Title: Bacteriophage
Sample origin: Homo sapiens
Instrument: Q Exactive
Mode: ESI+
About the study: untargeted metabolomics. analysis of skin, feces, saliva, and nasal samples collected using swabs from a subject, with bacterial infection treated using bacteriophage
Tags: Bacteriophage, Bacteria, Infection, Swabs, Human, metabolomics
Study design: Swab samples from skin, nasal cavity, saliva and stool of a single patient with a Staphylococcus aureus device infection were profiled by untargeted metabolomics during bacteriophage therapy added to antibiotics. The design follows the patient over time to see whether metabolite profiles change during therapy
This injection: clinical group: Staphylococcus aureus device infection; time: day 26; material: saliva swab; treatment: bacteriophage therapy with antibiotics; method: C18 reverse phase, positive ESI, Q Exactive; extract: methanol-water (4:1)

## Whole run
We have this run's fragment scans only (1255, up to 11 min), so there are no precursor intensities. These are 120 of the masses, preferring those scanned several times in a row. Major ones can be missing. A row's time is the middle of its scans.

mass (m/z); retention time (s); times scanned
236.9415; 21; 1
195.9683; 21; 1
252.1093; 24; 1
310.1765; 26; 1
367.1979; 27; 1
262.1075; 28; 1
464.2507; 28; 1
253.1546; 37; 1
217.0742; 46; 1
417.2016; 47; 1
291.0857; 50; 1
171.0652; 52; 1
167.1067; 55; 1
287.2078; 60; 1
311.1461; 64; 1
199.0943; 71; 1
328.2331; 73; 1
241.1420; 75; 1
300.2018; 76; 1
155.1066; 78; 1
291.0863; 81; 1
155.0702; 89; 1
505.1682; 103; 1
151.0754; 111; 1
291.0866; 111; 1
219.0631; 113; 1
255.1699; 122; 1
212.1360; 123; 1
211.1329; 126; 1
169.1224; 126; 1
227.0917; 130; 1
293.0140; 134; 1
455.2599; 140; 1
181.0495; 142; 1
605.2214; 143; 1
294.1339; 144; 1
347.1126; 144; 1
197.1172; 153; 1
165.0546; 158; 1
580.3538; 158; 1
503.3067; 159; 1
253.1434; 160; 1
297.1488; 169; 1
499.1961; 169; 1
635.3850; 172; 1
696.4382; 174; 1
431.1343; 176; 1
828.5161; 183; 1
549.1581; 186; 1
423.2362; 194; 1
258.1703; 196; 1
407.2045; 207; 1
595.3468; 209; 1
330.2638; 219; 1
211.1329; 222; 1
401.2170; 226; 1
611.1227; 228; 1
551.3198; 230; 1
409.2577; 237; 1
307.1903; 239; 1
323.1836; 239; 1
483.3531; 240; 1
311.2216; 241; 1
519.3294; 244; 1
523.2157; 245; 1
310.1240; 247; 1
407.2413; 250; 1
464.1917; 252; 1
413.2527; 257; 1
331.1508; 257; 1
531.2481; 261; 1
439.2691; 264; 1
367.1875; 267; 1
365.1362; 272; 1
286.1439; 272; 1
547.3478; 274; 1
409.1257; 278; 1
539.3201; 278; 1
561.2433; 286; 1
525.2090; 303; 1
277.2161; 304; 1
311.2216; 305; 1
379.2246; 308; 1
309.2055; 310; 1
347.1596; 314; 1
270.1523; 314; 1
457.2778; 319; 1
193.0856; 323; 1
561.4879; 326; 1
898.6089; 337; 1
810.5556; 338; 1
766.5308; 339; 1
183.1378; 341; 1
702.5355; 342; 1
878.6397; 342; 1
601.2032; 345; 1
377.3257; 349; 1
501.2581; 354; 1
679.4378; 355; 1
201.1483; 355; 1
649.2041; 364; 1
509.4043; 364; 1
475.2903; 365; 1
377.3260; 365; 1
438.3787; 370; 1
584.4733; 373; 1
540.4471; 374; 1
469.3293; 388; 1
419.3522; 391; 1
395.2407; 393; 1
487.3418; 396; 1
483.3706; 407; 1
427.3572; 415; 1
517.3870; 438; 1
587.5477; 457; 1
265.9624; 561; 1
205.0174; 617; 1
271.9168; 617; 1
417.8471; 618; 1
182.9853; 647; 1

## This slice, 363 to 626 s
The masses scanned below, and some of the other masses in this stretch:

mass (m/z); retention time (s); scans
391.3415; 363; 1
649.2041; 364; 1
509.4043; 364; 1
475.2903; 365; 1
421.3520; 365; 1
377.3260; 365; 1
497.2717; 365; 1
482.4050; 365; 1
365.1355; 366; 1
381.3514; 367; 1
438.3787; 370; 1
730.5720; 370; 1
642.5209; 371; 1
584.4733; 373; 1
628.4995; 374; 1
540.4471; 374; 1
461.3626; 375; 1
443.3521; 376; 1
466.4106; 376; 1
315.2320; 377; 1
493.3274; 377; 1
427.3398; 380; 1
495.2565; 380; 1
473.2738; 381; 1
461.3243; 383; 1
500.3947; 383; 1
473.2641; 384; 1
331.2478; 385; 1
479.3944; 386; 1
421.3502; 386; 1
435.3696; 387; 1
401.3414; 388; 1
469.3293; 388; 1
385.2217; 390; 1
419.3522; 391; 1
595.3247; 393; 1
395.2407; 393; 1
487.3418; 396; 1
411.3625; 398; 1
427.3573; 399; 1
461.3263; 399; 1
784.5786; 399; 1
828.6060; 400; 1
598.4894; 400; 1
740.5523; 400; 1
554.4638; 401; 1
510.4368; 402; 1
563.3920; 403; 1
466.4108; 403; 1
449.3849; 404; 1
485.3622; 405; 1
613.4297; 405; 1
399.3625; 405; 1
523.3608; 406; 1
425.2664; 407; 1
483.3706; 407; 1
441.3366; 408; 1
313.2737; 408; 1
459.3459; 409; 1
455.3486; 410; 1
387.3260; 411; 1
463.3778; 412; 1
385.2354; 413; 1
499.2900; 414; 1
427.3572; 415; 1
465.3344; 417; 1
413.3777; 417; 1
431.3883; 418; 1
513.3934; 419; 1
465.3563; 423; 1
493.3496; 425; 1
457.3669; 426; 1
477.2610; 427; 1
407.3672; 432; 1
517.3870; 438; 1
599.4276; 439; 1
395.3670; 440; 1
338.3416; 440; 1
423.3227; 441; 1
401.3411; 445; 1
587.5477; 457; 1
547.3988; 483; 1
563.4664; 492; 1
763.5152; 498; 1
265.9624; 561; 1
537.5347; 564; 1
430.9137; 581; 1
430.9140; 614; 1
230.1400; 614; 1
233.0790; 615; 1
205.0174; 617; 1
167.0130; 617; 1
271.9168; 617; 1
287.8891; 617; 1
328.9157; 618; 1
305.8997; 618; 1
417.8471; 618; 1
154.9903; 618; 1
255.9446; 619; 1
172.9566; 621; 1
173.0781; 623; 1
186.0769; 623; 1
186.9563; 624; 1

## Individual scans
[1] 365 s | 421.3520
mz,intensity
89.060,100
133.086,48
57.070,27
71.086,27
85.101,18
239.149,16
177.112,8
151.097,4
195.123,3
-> Ion C23H49O6+, likely [M+H]+ of C23H48O6; structure open. Confidence 0.98. Class: Organooxygen compounds.
Chance of each structure for C23H48O6 [M+H]+: 2-[2-[2-[2-(2-tridecoxyethoxy)ethoxy]ethoxy]ethoxy]ethanol, CCCCCCCCCCCCCOCCOCCOCCOCCOCCO 0.48; none of these 0.52
Fragment ions: 239.149 C10H23O6+; 85.101 C6H13+; 71.086 C5H11+; 57.070 C4H9+

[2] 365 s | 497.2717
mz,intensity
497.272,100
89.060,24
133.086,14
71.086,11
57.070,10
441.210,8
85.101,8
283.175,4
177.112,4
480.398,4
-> Ion C24H42NaO9+, likely [M+Na]+ of C24H42O9; structure open. Confidence 0.92.
Fragment ions: 497.272 precursor; 441.210 C20H34NaO9+ loss of C4H8; 283.175 C12H27O7+; 177.112 C8H17O4+; 133.086 C6H13O3+; 89.060 C4H9O2+; 85.101 C6H13+; 71.086 C5H11+; 57.070 C4H9+

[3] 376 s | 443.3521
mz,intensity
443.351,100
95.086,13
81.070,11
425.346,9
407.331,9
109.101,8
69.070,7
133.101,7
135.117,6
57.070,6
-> Ion formula C29H47O3+; adduct and structure open. Confidence 0.99. Class: Steroids and steroid derivatives.
Chance of each structure for C29H46O3 [M+H]+: 7-dehydroporiferasterol peroxide, CCC(C=CC(C)C1CCC2C1(C)CCC1C23C=CC2(CC(O)CCC12C)OO3)C(C)C 0.10; none of these 0.90
Fragment ions: 443.351 precursor; 407.331 C29H43O+ loss of 2 H2O; 135.117 C10H15+; 133.101 C10H13+; 109.101 C8H13+; 95.086 C7H11+; 81.070 C6H9+; 69.070 C5H9+; 57.070 C4H9+

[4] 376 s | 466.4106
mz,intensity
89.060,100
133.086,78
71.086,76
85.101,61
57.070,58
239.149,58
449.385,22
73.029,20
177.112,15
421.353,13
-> Ion C25H56NO6+, likely [M+NH4]+ of C25H52O6; structure open. Confidence 0.96.
Fragment ions: 449.385 C25H53O6+ loss of NH3; 421.353 C23H49O6+ loss of C2H7N; 239.149 C10H23O6+; 85.101 C6H13+; 73.029 C3H5O2+; 71.086 C5H11+; 57.070 C4H9+

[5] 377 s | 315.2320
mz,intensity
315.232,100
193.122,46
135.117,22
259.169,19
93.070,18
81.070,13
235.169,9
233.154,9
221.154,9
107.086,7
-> Ion C21H31O2+, likely [M+H]+ of C21H30O2; structure open. Confidence 0.94.
Chance of each structure for C21H30O2 [M+H]+: delta9-Tetrahydrocannabinol, CCCCCc1cc(O)c2c(c1)OC(C)(C)C1CCC(C)=CC21 0.21; Cannabidiol, C=C(C)C1CCC(C)=CC1c1c(O)cc(CCCCC)cc1O 0.19; Isotetrahydrocannabinol, C=C(C)C1CCC2(C)CC1c1c(O)cc(CCCCC)cc1O2 0.04; C=C(C)C1CCC=C(C)C1c1c(O)cc(CCCCC)cc1O 0.04; CC=CC1CCC(C)=CC1c1c(O)cc(CCCCC)cc1O 0.04; none of these 0.48
Fragment ions: 315.232 precursor; 259.169 C17H23O2+ loss of C4H8; 235.169 C15H23O2+ loss of C6H8; 233.154 C15H21O2+ loss of C6H10; 221.154 C14H21O2+ loss of C7H10; 193.122 C12H17O2+; 135.117 C10H15+; 107.086 C8H11+; 93.070 C7H9+; 81.070 C6H9+

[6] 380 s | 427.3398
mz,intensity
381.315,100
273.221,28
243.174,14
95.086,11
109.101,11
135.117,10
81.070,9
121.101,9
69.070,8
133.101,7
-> Low-mass fragments fit 135.117 C10H15+, 133.101 C10H13+, 121.101 C9H13+, 109.101 C8H13+, 95.086 C7H11+, 81.070 C6H9+, 69.070 C5H9+.

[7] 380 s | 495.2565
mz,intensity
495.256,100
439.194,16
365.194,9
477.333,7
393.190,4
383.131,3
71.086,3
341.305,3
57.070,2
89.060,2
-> Ion C24H40NaO9+, likely [M+Na]+ of C24H40O9; structure open. This ion alone may not settle the call. Confidence 0.77.
Fragment ions: 495.256 precursor; 439.194 C20H32NaO9+ loss of C4H8; 383.131 C16H24NaO9+; 365.194 C18H30NaO6+; 89.060 C4H9O2+; 71.086 C5H11+; 57.070 C4H9+

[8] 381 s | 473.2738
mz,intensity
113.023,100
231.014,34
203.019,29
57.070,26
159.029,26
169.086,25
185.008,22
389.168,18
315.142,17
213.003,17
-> Comes out with scan 7, and the two masses fit one molecule, C24H40O9, as [M+Na]+ there and [M+H]+ here. Without that clue: Low-mass fragments fit 113.023 C5H5O3+, 57.070 C4H9+.

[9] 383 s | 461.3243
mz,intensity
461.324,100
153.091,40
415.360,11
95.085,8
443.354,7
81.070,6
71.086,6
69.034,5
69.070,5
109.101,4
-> Low-mass fragments fit 109.101 C8H13+, 95.085 C7H11+, 81.070 C6H9+, 71.086 C5H11+, 69.070 C5H9+, 69.034 C4H5O+.

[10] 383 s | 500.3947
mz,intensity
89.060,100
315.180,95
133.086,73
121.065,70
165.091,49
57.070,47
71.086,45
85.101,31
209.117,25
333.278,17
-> Ion formula C28H54NO6+; adduct and structure open. Confidence 0.96. Class: Benzene and substituted derivatives.
Fragment ions: 315.180 C16H27O6+; 209.117 C12H17O3+; 165.091 C10H13O2+; 121.065 C8H9O+; 85.101 C6H13+; 71.086 C5H11+; 57.070 C4H9+

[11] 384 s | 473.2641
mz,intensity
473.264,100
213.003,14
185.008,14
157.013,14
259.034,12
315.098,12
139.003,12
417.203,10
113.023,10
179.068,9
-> Ion C22H43NaO7P+, likely [M+Na]+ of C22H43O7P; structure open. Confidence 0.78.
Fragment ions: 473.264 precursor; 417.203 C18H35NaO7P+ loss of C4H8; 315.098 C12H21NaO6P+; 259.034 C8H13NaO6P+; 179.068 C8H12NaO3+; 113.023 C5H5O3+

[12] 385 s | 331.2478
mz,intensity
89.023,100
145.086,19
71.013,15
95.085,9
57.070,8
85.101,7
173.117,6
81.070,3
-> Ion C18H35O5+, likely [M+H]+ of C18H34O5; structure open. Confidence 0.98.
Fragment ions: 173.117 C9H17O3+; 145.086 C7H13O3+; 95.085 C7H11+; 89.023 C3H5O3+; 85.101 C6H13+; 71.013 C3H3O2+; 57.070 C4H9+

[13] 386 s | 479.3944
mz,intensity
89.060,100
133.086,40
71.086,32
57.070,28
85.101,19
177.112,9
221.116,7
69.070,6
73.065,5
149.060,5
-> [M+H]+ of C26H54O7; a weak lead is 3,6,9,12,15,18-Hexaoxadotriacontan-1-ol, CCCCCCCCCCCCCCOCCOCCOCCOCCOCCOCCO or something close to it. Confidence 0.66.
Fragment ions: 149.060 C9H9O2+; 85.101 C6H13+; 73.065 C4H9O+; 71.086 C5H11+; 69.070 C5H9+; 57.070 C4H9+

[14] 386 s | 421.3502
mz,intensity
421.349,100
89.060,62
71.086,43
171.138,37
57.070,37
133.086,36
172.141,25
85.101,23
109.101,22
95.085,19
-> Low-mass fragments fit 171.138 C10H19O2+, 133.086 C6H13O3+, 109.101 C8H13+, 95.085 C7H11+, 89.060 C4H9O2+, 85.101 C6H13+, 71.086 C5H11+, 57.070 C4H9+. Possible markers: 133.086 (polyethylene glycol unit), 89.060 (polyethylene glycol unit).

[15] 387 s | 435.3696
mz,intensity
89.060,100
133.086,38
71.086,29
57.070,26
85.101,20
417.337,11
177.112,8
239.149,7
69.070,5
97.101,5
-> [M+H]+ of C24H50O6; a weak lead is CCCCCCCCCCCCCCOCCOCCOCCOCCOCCO or something close to it. Confidence 0.53. Class: Organooxygen compounds.
Fragment ions: 239.149 C10H23O6+; 97.101 C7H13+; 85.101 C6H13+; 71.086 C5H11+; 69.070 C5H9+; 57.070 C4H9+

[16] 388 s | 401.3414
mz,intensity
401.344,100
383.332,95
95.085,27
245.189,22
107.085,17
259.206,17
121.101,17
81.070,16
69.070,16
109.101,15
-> Ion formula C27H45O2+; adduct and structure open. Confidence 0.99.
Fragment ions: 401.344 precursor; 383.332 C27H43O+ loss of H2O; 259.206 C18H27O+; 245.189 C17H25O+; 121.101 C9H13+; 109.101 C8H13+; 107.085 C8H11+; 95.085 C7H11+; 81.070 C6H9+; 69.070 C5H9+

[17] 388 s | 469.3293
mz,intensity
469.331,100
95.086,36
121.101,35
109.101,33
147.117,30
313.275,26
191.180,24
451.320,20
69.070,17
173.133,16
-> The ion is best explained as C30H45O4+.
Fragment ions: 469.331 precursor; 451.320 C30H43O3+ loss of H2O; 313.275 C19H37O3+; 191.180 C14H23+; 173.133 C13H17+; 147.117 C11H15+; 121.101 C9H13+; 109.101 C8H13+; 95.086 C7H11+; 69.070 C5H9+

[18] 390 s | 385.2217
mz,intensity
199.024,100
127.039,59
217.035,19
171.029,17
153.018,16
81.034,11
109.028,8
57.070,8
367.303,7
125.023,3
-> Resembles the [M+H]+ spectrum of Dodecyl gallate (CCCCCCCCCCCCOC(=O)c1cc(O)c(O)c(O)c1, m/z 339.2166); the precursor differs by +CH2O2. Ion C20H33O7+, neutral C20H32O7. The formula is firmer than the structure.
Fragment ions: 217.035 C8H9O7+; 199.024 C8H7O6+; 171.029 C7H7O5+; 153.018 C7H5O4+; 127.039 C6H7O3+; 125.023 C6H5O3+; 109.028 C6H5O2+; 81.034 C5H5O+; 57.070 C4H9+

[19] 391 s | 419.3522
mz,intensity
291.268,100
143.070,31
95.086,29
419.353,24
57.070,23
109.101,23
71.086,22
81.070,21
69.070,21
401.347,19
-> Ion formula C27H47O3+; adduct and structure open. Confidence 1.00.
Fragment ions: 419.353 precursor; 291.268 C20H35O+; 143.070 C7H11O3+; 109.101 C8H13+; 95.086 C7H11+; 81.070 C6H9+; 71.086 C5H11+; 69.070 C5H9+; 57.070 C4H9+

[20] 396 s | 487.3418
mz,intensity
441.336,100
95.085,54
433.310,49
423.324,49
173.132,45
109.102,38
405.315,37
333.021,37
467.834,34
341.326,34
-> Ion formula C30H47O5+; adduct and structure open. Confidence 0.99.
Chance of each structure for C30H46O5 [M+H]+: CC1CCC2(C(=O)O)CCC3(C)C(=CC(=O)C4C5(C)CC(O)C(O)C(C)(C)C5CCC43C)C2C1C 0.13; CC1C(=O)CC2(C(=O)O)CCC3(C)C(=CCC4C5(C)CC(O)C(O)C(C)(C)C5CCC43C)C2C1C 0.03; none of these 0.84
Fragment ions: 441.336 C29H45O3+ loss of CH2O2; 433.310 C30H41O2+ loss of 3 H2O; 405.315 C29H41O+; 173.132 C13H17+; 109.102 C8H13+; 95.085 C7H11+

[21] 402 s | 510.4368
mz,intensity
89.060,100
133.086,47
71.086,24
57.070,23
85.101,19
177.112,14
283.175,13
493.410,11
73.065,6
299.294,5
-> Ion C27H60NO7+, likely [M+NH4]+ of C27H56O7; structure open. Confidence 0.98. Class: Organooxygen compounds.
Chance of each structure for C27H56O7 [M+NH4]+: CCCCCCCCCCCCCCCOCCOCCOCCOCCOCCOCCO 0.53; none of these 0.47
Fragment ions: 493.410 C27H57O7+ loss of NH3; 283.175 C12H27O7+; 85.101 C6H13+; 73.065 C4H9O+; 71.086 C5H11+; 57.070 C4H9+

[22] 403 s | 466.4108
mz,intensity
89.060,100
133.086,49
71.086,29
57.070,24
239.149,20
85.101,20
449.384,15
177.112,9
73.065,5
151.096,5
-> Ion C25H56NO6+, likely [M+NH4]+ of C25H52O6; structure open. Confidence 0.96. Class: Organooxygen compounds.
Fragment ions: 449.384 C25H53O6+ loss of NH3; 239.149 C10H23O6+; 151.096 C6H15O4+; 85.101 C6H13+; 73.065 C4H9O+; 71.086 C5H11+; 57.070 C4H9+

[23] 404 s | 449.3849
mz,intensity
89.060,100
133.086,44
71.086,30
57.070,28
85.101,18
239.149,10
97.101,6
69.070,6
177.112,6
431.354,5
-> Comes out with scan 22, and the two masses fit one molecule, C25H52O6, as [M+NH4]+ there and [M+H]+ here. [M+H]+ of C25H52O6; a weak lead is CCCCCCCCCCCCCCCOCCOCCOCCOCCOCCO or something close to it. Confidence 0.63.
Fragment ions: 239.149 C10H23O6+; 97.101 C7H13+; 85.101 C6H13+; 71.086 C5H11+; 69.070 C5H9+; 57.070 C4H9+

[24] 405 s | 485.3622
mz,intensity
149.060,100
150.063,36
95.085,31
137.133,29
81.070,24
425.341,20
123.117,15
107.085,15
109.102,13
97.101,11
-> Ion formula C31H49O4+; adduct and structure open. This scan alone may not settle the call. Confidence 0.92.
Fragment ions: 425.341 C29H45O2+ loss of C2H4O2; 149.060 C9H9O2+; 137.133 C10H17+; 123.117 C9H15+; 109.102 C8H13+; 107.085 C8H11+; 97.101 C7H13+; 95.085 C7H11+; 81.070 C6H9+

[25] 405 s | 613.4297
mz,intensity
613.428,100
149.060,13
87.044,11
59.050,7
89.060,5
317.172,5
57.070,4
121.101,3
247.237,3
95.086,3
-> Low-mass fragments fit 121.101 C9H13+, 95.086 C7H11+, 89.060 C4H9O2+, 87.044 C4H7O2+, 59.050 C3H7O+, 57.070 C4H9+. Possible markers: 89.060 (polyethylene glycol unit).

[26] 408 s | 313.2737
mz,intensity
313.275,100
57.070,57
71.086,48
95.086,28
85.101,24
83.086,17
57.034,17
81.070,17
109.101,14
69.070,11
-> Ion formula C19H37O3+; adduct and structure open. Confidence 1.00. Class: Glycerolipids.
Fragment ions: 313.275 precursor; 109.101 C8H13+; 95.086 C7H11+; 85.101 C6H13+; 83.086 C6H11+; 81.070 C6H9+; 71.086 C5H11+; 69.070 C5H9+; 57.070 C4H9+; 57.034 C3H5O+

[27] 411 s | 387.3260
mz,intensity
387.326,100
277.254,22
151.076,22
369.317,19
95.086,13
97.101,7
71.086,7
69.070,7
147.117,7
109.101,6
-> Ion formula C26H43O2+; adduct and structure open. Confidence 0.97.
Fragment ions: 387.326 precursor; 369.317 C26H41O+ loss of H2O; 277.254 C19H33O+; 151.076 C9H11O2+; 147.117 C11H15+; 109.101 C8H13+; 97.101 C7H13+; 95.086 C7H11+; 71.086 C5H11+; 69.070 C5H9+

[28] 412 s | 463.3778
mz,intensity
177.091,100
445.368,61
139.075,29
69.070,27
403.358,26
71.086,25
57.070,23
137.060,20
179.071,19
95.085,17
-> Ion formula C29H51O4+; adduct and structure open. Confidence 0.99.
Fragment ions: 445.368 C29H49O3+ loss of H2O; 403.358 C27H47O2+ loss of C2H4O2; 179.071 C10H11O3+; 177.091 C11H13O2+; 139.075 C8H11O2+; 137.060 C8H9O2+; 95.085 C7H11+; 71.086 C5H11+; 69.070 C5H9+; 57.070 C4H9+

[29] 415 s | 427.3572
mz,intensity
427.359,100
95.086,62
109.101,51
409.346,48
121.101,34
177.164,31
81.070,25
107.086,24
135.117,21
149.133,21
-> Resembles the [M+H-H2O]+ spectrum of 24(S)-hydroxycholesterol (CC(C)C(O)CCC(C)C1CCC2C3CC=C4CC(O)CCC4(C)C3CCC12C, m/z 385.3465); the precursor differs by +C2H2O. That gives C29H47O2+. The scaffold is a hypothesis.
Fragment ions: 427.359 precursor; 409.346 C29H45O+ loss of H2O; 177.164 C13H21+; 149.133 C11H17+; 135.117 C10H15+; 121.101 C9H13+; 109.101 C8H13+; 107.086 C8H11+; 95.086 C7H11+; 81.070 C6H9+

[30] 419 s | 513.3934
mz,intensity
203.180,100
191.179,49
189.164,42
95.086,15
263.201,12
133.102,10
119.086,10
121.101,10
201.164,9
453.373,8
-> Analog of Ursolic acid 3-acetate (CC(=O)OC1CCC2(C)C(CCC3(C)C2CC=C2C4C(C)C(C)CCC4(C(=O)O)CCC23C)C1(C)C); mass difference +14.0157, +CH2. That gives C33H52O4 ([M+H]+). Reads as one more CH2 (methylated form or homolog). The scaffold is a hypothesis.
Fragment ions: 453.373 C31H49O2+ loss of C2H4O2; 263.201 C17H27O2+; 203.180 C15H23+; 201.164 C15H21+; 191.179 C14H23+; 189.164 C14H21+; 133.102 C10H13+; 121.101 C9H13+; 119.086 C9H11+; 95.086 C7H11+

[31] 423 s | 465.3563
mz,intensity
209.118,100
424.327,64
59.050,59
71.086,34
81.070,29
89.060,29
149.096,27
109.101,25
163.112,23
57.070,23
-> Ion formula C28H49O5+; adduct and structure open. Confidence 0.93.
Fragment ions: 209.118 C12H17O3+; 163.112 C11H15O+; 149.096 C10H13O+; 109.101 C8H13+; 81.070 C6H9+; 71.086 C5H11+; 59.050 C3H7O+; 57.070 C4H9+

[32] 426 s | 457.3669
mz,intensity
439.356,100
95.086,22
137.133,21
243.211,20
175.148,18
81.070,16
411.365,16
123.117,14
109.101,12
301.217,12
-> Ion formula C30H49O3+; adduct and structure open. Confidence 1.00.
Fragment ions: 439.356 C30H47O2+ loss of H2O; 301.217 C20H29O2+; 243.211 C18H27+; 175.148 C13H19+; 137.133 C10H17+; 123.117 C9H15+; 109.101 C8H13+; 95.086 C7H11+; 81.070 C6H9+

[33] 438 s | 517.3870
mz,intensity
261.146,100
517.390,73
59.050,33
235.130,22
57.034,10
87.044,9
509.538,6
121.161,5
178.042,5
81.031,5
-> Low-mass fragments fit 87.044 C4H7O2+, 59.050 C3H7O+, 57.034 C3H5O+. Tentative formulas, best first: C30H54NaO5+, score 0.12.

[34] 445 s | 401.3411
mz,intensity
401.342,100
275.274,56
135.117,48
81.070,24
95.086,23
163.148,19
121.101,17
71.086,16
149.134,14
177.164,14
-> Ion formula C27H45O2+; adduct and structure open. Confidence 1.00.
Fragment ions: 401.342 precursor; 275.274 C20H35+; 177.164 C13H21+; 163.148 C12H19+; 149.134 C11H17+; 135.117 C10H15+; 121.101 C9H13+; 95.086 C7H11+; 81.070 C6H9+; 71.086 C5H11+

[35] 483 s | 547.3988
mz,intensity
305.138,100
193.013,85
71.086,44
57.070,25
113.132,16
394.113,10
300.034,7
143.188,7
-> Ion formula C33H55O6+; adduct and structure open. Confidence 1.00. Class: Benzene and substituted derivatives.
Fragment ions: 305.138 C17H21O5+; 193.013 C9H5O5+; 113.132 C8H17+; 71.086 C5H11+; 57.070 C4H9+

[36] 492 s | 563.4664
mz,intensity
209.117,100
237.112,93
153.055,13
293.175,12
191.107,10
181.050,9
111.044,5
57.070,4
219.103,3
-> Ion formula C35H63O5+; adduct and structure open. Confidence 0.98.
Fragment ions: 293.175 C17H25O4+; 237.112 C13H17O4+; 209.117 C12H17O3+; 191.107 C12H15O2+; 181.050 C9H9O4+; 153.055 C8H9O3+; 111.044 C6H7O2+; 57.070 C4H9+

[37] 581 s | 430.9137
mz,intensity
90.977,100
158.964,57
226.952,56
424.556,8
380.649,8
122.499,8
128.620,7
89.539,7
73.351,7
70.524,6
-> Likely salt cluster ion. Confidence 0.84.

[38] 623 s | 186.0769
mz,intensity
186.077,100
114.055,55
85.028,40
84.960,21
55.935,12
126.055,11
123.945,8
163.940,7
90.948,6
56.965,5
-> Ion formula C8H12NO4+; adduct and structure open. Confidence 0.99.
Fragment ions: 186.077 precursor; 126.055 C6H8NO2+ loss of C2H4O2; 114.055 C5H8NO2+ loss of C3H4O2; 85.028 C4H5O2+

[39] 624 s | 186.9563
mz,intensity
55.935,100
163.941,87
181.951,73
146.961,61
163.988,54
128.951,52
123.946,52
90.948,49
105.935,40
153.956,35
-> Likely inorganic or metal-containing ion. Confidence 0.80.

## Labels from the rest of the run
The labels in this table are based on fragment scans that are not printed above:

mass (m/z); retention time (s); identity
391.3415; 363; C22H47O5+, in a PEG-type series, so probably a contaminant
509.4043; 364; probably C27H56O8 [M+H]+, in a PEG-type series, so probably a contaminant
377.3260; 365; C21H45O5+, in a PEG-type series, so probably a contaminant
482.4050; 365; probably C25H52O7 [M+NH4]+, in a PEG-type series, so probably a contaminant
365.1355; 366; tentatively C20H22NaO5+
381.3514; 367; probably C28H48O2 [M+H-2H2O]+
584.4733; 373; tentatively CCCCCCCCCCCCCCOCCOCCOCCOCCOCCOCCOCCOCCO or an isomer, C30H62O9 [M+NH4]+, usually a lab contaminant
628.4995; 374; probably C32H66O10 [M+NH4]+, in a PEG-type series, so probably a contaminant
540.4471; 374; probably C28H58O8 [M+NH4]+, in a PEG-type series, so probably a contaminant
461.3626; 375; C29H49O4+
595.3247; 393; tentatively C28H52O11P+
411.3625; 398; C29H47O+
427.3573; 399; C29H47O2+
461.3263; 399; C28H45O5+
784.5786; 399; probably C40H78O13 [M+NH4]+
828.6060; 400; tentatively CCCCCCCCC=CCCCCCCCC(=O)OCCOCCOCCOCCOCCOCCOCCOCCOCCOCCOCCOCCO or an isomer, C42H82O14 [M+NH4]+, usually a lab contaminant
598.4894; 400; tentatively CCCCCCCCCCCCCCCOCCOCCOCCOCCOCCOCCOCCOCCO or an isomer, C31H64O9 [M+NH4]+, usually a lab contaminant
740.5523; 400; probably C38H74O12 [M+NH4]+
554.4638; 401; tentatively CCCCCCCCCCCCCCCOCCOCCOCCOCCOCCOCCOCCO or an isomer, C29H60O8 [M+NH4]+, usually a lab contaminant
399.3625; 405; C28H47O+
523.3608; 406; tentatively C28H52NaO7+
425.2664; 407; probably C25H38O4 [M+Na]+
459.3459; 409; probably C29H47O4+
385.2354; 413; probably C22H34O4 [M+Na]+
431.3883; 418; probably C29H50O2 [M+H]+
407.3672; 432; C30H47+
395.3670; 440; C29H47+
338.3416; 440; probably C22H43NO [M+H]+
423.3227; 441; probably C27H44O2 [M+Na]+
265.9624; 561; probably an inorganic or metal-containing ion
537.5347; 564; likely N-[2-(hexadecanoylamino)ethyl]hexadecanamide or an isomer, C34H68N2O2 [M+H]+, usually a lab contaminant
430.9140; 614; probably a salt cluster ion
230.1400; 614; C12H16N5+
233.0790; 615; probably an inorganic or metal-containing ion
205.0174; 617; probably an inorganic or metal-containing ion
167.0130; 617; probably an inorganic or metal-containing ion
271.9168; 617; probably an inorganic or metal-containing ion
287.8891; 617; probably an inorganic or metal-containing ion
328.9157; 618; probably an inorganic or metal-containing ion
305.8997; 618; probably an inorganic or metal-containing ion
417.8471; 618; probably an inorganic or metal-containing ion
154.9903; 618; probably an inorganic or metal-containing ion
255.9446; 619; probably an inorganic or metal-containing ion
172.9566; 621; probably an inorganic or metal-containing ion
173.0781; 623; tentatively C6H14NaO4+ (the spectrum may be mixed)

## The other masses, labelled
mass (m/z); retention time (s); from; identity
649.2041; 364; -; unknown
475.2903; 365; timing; probably [M+H]+ of the molecule that gives 497.2717 (C24H42O9)
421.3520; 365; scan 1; probably C23H48O6 [M+H]+, in a PEG-type series, so probably a contaminant
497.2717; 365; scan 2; probably C24H42O9 [M+Na]+
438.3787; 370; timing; probably [M+NH4]+ of the molecule that gives 421.3520 (C23H48O6), in a PEG-type series, so probably a contaminant
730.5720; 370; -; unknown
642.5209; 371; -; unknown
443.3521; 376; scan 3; C29H47O3+
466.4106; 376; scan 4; probably C25H52O6 [M+NH4]+
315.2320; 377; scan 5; probably C21H30O2 [M+H]+
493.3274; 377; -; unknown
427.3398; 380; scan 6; unknown
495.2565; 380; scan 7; probably C24H40O9 [M+Na]+
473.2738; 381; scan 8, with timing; probably [M+H]+ of the molecule that gives 495.2565 (C24H40O9)
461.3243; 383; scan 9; unknown
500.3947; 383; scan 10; C28H54NO6+
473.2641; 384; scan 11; probably C22H43O7P [M+Na]+
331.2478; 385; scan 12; probably C18H34O5 [M+H]+
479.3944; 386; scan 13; tentatively 3,6,9,12,15,18-Hexaoxadotriacontan-1-ol or an isomer, C26H54O7 [M+H]+, usually a lab contaminant
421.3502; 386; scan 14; unknown
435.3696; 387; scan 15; tentatively CCCCCCCCCCCCCCOCCOCCOCCOCCOCCO or an isomer, C24H50O6 [M+H]+, usually a lab contaminant
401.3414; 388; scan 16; C27H45O2+
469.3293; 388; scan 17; C30H45O4+
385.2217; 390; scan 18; probably C20H32O7 [M+H]+
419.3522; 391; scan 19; C27H47O3+
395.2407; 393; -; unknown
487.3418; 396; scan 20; C30H47O5+
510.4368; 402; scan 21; probably C27H56O7 [M+NH4]+
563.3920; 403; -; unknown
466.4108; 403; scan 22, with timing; probably [M+NH4]+ of the molecule that gives 449.3849 (tentatively CCCCCCCCCCCCCCCOCCOCCOCCOCCOCCO or an isomer), usually a lab contaminant
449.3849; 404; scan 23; tentatively CCCCCCCCCCCCCCCOCCOCCOCCOCCOCCO or an isomer, C25H52O6 [M+H]+, usually a lab contaminant
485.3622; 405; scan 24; probably C31H49O4+
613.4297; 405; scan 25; unknown
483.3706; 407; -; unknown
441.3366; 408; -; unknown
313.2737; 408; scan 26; C19H37O3+
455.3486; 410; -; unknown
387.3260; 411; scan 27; C26H43O2+
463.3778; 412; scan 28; C29H51O4+
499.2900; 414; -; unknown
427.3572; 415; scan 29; C29H47O2+
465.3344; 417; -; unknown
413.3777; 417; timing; probably [M+H-H2O]+ of the molecule that gives 431.3883 (C29H50O2)
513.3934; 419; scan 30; probably C33H52O4 [M+H]+
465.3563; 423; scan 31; C28H49O5+
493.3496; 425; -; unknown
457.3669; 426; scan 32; C30H49O3+
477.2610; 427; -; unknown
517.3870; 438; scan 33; unknown
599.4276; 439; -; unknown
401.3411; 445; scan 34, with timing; probably [M+H]+ of the molecule that gives 423.3227 (C27H44O2)
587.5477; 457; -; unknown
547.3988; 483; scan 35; C33H55O6+
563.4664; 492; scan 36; C35H63O5+
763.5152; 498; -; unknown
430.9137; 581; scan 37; probably a salt cluster ion
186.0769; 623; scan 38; C8H12NO4+
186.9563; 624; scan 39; probably an inorganic or metal-containing ion

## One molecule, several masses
- At 365 s, 2 masses probably come from one molecule, C23H48O6, in a PEG-type series, so probably a contaminant: 421.3520 [M+H]+ and 438.3787 [M+NH4]+.
- At 365 s, 2 masses probably come from one molecule, C24H42O9: 497.2717 [M+Na]+ and 475.2903 [M+H]+.
- At 380 s, 2 masses probably come from one molecule, C24H40O9: 495.2565 [M+Na]+ and 473.2738 [M+H]+.
- At 404 s, 2 masses probably come from one molecule, tentatively CCCCCCCCCCCCCCCOCCOCCOCCOCCOCCO or an isomer (C25H52O6), usually a lab contaminant: 449.3849 [M+H]+ and 466.4108 [M+NH4]+.
- At 418 s, 2 masses probably come from one molecule, C29H50O2: 431.3883 [M+H]+ and 413.3777 [M+H-H2O]+.
- At 441 s, 2 masses probably come from one molecule, C27H44O2: 423.3227 [M+Na]+ and 401.3411 [M+H]+.